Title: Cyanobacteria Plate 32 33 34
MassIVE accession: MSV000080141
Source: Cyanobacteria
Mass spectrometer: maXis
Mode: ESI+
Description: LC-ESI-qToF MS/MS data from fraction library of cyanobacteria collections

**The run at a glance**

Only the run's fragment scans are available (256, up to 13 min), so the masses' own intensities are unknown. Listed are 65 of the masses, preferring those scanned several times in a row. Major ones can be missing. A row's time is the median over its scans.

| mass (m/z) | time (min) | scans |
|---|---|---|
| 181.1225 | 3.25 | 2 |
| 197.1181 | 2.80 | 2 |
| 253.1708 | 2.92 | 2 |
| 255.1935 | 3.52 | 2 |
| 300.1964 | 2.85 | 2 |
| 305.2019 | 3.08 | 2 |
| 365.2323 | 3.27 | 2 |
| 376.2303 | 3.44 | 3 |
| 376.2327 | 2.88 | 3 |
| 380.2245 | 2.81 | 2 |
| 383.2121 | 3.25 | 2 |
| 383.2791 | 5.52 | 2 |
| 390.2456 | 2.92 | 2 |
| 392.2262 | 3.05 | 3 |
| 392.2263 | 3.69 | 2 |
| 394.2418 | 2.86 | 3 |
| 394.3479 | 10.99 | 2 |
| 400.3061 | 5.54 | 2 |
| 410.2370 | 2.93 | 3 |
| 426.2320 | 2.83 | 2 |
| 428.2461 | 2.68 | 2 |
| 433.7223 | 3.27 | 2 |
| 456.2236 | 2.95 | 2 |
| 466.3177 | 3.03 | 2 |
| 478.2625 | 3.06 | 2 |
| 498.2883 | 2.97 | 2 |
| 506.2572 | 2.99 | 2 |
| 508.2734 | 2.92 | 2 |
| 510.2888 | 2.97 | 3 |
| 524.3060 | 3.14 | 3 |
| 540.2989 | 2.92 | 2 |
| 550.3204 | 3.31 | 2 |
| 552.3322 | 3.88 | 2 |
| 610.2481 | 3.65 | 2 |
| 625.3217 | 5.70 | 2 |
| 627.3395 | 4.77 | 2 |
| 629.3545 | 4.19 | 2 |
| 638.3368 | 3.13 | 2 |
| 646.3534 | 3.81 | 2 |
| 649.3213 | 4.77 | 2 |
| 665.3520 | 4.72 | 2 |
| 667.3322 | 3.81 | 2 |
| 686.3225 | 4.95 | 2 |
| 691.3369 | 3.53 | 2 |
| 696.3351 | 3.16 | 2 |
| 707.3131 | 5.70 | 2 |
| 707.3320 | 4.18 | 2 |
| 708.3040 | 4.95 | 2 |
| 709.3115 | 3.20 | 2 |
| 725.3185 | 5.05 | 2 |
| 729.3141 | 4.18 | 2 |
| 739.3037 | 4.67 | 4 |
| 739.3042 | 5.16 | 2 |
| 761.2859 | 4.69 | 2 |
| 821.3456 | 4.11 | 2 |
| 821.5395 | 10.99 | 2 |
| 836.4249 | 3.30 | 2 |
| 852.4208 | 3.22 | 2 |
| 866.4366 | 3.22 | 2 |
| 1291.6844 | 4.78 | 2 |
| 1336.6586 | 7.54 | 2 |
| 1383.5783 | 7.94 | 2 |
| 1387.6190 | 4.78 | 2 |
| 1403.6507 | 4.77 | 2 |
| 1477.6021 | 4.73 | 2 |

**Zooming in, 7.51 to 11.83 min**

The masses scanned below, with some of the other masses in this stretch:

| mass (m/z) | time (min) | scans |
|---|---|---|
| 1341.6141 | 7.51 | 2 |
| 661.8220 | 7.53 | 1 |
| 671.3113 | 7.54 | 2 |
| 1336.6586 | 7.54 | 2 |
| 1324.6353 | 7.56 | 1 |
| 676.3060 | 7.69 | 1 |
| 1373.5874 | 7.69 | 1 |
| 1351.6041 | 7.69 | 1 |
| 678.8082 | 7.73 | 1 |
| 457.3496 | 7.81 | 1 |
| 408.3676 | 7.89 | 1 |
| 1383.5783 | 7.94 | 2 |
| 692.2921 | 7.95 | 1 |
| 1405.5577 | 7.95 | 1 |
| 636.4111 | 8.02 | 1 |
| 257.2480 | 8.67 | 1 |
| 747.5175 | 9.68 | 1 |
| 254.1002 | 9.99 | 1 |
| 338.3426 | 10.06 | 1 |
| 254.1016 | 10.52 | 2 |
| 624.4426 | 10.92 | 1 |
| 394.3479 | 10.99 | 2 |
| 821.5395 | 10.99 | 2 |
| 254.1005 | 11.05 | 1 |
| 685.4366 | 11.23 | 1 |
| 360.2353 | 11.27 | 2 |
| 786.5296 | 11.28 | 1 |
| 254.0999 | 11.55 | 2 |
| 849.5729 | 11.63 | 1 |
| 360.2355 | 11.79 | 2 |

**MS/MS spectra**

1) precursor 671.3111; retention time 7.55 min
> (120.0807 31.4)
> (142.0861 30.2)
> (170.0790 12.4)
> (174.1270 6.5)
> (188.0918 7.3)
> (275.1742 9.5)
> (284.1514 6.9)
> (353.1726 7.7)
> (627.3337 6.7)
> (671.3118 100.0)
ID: By mass alone: 120.0807 C8H10N+. Possible markers: 120.0807 (phenylalanine immonium).

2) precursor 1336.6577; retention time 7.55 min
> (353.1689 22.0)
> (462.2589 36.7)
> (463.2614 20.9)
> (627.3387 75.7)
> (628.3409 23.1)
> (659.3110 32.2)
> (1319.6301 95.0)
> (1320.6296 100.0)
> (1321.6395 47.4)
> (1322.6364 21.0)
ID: Mass differences fit NH3 to 1319.6301.

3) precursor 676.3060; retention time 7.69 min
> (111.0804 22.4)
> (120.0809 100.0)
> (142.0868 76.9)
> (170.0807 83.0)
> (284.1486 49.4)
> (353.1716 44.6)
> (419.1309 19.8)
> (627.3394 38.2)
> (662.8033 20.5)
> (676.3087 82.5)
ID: By mass alone: 142.0868 C7H12NO2+, 120.0809 C8H10N+. Possible markers: 120.0809 (phenylalanine immonium).

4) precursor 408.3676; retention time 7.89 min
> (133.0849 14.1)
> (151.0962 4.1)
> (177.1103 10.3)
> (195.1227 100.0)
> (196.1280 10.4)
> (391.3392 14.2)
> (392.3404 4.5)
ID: Ion C22H50NO5+, likely [M+NH4]+ of C22H46O5; structure open.
Ranked candidates for C22H46O5 [M+NH4]+:
  0.50 2-[2-[2-(2-tetradecoxyethoxy)ethoxy]ethoxy]ethanol, CCCCCCCCCCCCCCOCCOCCOCCOCCO
  0.50 something else
Peaks:
  151.0962 = C6H15O4+
  195.1227 = C8H19O5+
  391.3392 = C22H47O5+ loss of NH3

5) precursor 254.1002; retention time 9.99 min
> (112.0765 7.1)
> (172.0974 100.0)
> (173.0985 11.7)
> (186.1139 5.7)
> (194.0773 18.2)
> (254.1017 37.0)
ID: Ion C10H17NNaO5+, likely [M+Na]+ of C10H17NO5; structure open.
Ranked candidates for C10H17NO5 [M+Na]+:
  0.42 2-[acetyl(2-acetyloxyethyl)amino]ethyl acetate, CC(=O)OCCN(CCOC(C)=O)C(C)=O
  0.04 (2-acetamido-3-acetyloxybutyl) acetate, CC(=O)NC(COC(C)=O)C(C)OC(C)=O
  0.03 CC(=O)OCC(COC(C)=O)N(C)C(C)=O (in silico)
  0.51 something else
Peaks:
  112.0765 = C6H10NO+ loss of C4H7NaO4
  172.0974 = C8H14NO3+ loss of C2H3NaO2
  194.0773 = C8H13NNaO3+ loss of C2H4O2
  254.1017 = C10H17NNaO5+ (precursor)

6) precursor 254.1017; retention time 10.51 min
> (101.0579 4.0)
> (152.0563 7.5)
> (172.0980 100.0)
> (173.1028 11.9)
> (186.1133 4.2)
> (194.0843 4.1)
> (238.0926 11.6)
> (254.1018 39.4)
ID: Ion formula probably C10H17NNaO5+. This scan alone may not settle the call.

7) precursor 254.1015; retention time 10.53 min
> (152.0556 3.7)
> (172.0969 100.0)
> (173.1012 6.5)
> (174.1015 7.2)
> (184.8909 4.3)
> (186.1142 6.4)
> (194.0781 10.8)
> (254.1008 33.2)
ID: Ion C10H17NNaO5+, likely [M+Na]+ of C10H17NO5; structure open. Likely class: Carboxylic acids and derivatives.
Ranked candidates for C10H17NO5 [M+Na]+:
  0.42 2-[acetyl(2-acetyloxyethyl)amino]ethyl acetate, CC(=O)OCCN(CCOC(C)=O)C(C)=O
  0.04 (2-acetamido-3-acetyloxybutyl) acetate, CC(=O)NC(COC(C)=O)C(C)OC(C)=O
  0.03 CC(=O)OCC(COC(C)=O)N(C)C(C)=O (in silico)
  0.51 something else
Peaks:
  172.0969 = C8H14NO3+ loss of C2H3NaO2
  194.0781 = C8H13NNaO3+ loss of C2H4O2
  254.1008 = C10H17NNaO5+ (precursor)

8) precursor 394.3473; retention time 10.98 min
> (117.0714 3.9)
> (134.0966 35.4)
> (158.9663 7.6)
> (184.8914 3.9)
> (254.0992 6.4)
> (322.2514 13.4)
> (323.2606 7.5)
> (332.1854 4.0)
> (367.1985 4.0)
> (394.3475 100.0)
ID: Likely DODPA, CC(C)(C)CC(C)(C)c1ccc(Nc2ccc(C(C)(C)CC(C)(C)C)cc2)cc1 (C28H43N, [M+H]+). This scan alone may not settle the call.
Ranked candidates for C28H43N [M+H]+:
  0.75 DODPA, CC(C)(C)CC(C)(C)c1ccc(Nc2ccc(C(C)(C)CC(C)(C)C)cc2)cc1
  0.04 CCC(C)CC(C)(C)c1ccc(Nc2ccc(C(C)(C)CC(C)(C)C)cc2)cc1
  0.21 something else
Peaks:
  134.0966 = C9H12N+
  322.2514 = C23H32N+ (piece *C(C)(C)c1ccc(Nc2ccc(C(C)(C)CC(C)(C)C)cc2)cc1)
  323.2606 = C23H33N+•
  394.3475 = C28H44N+ (precursor)

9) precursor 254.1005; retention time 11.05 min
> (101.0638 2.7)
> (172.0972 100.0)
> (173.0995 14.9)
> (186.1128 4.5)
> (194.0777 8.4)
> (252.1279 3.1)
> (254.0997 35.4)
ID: Ion C10H17NNaO5+, likely [M+Na]+ of C10H17NO5; structure open.
Ranked candidates for C10H17NO5 [M+Na]+:
  0.42 2-[acetyl(2-acetyloxyethyl)amino]ethyl acetate, CC(=O)OCCN(CCOC(C)=O)C(C)=O
  0.04 (2-acetamido-3-acetyloxybutyl) acetate, CC(=O)NC(COC(C)=O)C(C)OC(C)=O
  0.03 CC(=O)OCC(COC(C)=O)N(C)C(C)=O (in silico)
  0.51 something else
Peaks:
  172.0972 = C8H14NO3+ loss of C2H3NaO2
  186.1128 = C9H16NO3+ loss of CHNaO2
  194.0777 = C8H13NNaO3+ loss of C2H4O2
  254.0997 = C10H17NNaO5+ (precursor)

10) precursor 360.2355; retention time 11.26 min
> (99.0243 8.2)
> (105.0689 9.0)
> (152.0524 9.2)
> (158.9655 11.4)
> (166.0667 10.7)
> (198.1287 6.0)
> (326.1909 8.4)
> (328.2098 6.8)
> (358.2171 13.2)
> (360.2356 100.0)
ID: Ion formula probably C22H34NOS+. This scan alone may not settle the call.

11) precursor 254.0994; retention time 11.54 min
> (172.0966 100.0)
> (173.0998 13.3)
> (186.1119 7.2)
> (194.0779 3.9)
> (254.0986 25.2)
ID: Ion C10H17NNaO5+, likely [M+Na]+ of C10H17NO5; structure open.
Ranked candidates for C10H17NO5 [M+Na]+:
  0.42 2-[acetyl(2-acetyloxyethyl)amino]ethyl acetate, CC(=O)OCCN(CCOC(C)=O)C(C)=O
  0.04 (2-acetamido-3-acetyloxybutyl) acetate, CC(=O)NC(COC(C)=O)C(C)OC(C)=O
  0.03 CC(=O)OCC(COC(C)=O)N(C)C(C)=O (in silico)
  0.51 something else
Peaks:
  172.0966 = C8H14NO3+ loss of C2H3NaO2
  186.1119 = C9H16NO3+ loss of CHNaO2
  254.0986 = C10H17NNaO5+ (precursor)

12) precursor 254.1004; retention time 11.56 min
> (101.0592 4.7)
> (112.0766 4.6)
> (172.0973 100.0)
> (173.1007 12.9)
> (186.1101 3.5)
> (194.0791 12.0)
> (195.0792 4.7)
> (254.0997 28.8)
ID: Ion C10H17NNaO5+, likely [M+Na]+ of C10H17NO5; structure open.
Ranked candidates for C10H17NO5 [M+Na]+:
  0.42 2-[acetyl(2-acetyloxyethyl)amino]ethyl acetate, CC(=O)OCCN(CCOC(C)=O)C(C)=O
  0.04 (2-acetamido-3-acetyloxybutyl) acetate, CC(=O)NC(COC(C)=O)C(C)OC(C)=O
  0.03 CC(=O)OCC(COC(C)=O)N(C)C(C)=O (in silico)
  0.51 something else
Peaks:
  101.0592 = C5H9O2+ loss of C5H8NNaO3
  112.0766 = C6H10NO+ loss of C4H7NaO4
  172.0973 = C8H14NO3+ loss of C2H3NaO2
  194.0791 = C8H13NNaO3+ loss of C2H4O2
  254.0997 = C10H17NNaO5+ (precursor)

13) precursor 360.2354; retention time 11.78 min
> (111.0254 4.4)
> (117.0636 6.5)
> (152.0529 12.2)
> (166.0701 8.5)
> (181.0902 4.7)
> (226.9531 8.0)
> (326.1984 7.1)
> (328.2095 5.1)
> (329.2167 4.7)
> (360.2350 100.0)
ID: Ion C22H34NOS+, likely [M+H]+ of C22H33NOS; structure open.
Ranked candidates for C22H33NOS [M+H]+:
  0.44 Curacin D, C=CCC(CCC=CC=CCCC=CC1CSC(C2CC2C)=N1)OC
  0.16 C=CCC(CCC(C)=CC=CCCC=CC1CSC(C2CC2)=N1)OC
  0.07 C=CCC(O)CCC(C)=CC=CCCC=CC1CSC(C2CC2C)=N1
  0.33 something else
Peaks:
  111.0254 = C6H7S+
  152.0529 = C8H10NS+
  328.2095 = C21H30NS+ loss of CH4O
  329.2167 = C21H31NS+•
  360.2350 = C22H34NOS+ (precursor)

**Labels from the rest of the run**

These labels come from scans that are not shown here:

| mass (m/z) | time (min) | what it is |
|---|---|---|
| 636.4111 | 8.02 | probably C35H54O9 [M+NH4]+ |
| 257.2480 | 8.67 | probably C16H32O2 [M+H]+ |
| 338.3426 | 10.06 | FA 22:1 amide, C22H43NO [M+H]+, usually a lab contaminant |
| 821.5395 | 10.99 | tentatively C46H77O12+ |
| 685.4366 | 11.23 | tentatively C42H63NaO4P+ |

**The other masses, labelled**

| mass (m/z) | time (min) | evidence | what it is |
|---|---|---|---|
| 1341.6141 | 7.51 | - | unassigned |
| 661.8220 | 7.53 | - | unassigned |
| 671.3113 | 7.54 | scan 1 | unassigned |
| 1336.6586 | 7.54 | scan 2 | unassigned |
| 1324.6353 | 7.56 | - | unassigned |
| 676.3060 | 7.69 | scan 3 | unassigned |
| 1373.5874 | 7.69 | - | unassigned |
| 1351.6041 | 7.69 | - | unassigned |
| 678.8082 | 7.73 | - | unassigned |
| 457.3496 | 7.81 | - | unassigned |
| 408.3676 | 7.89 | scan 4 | probably C22H46O5 [M+NH4]+ |
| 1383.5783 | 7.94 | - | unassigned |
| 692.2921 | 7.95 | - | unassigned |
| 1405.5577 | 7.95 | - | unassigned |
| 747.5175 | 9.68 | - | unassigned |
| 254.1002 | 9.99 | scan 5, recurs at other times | probably C10H17NO5 [M+Na]+ (perhaps background, or a peak's tail) |
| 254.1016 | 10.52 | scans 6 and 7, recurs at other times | probably C10H17NO5 [M+Na]+ (perhaps background, or a peak's tail) |
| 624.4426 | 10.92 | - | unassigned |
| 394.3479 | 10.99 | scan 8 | likely DODPA, C28H43N [M+H]+, usually a lab contaminant |
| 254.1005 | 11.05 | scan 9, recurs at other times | probably C10H17NO5 [M+Na]+ (perhaps background, or a peak's tail) |
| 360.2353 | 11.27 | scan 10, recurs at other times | tentatively C22H34NOS+ (perhaps background, or a peak's tail) |
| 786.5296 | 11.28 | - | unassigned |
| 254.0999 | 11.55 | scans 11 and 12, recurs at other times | probably C10H17NO5 [M+Na]+ (perhaps background, or a peak's tail) |
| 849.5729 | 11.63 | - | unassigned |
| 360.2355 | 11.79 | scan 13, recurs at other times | probably C22H33NOS [M+H]+ (perhaps background, or a peak's tail) |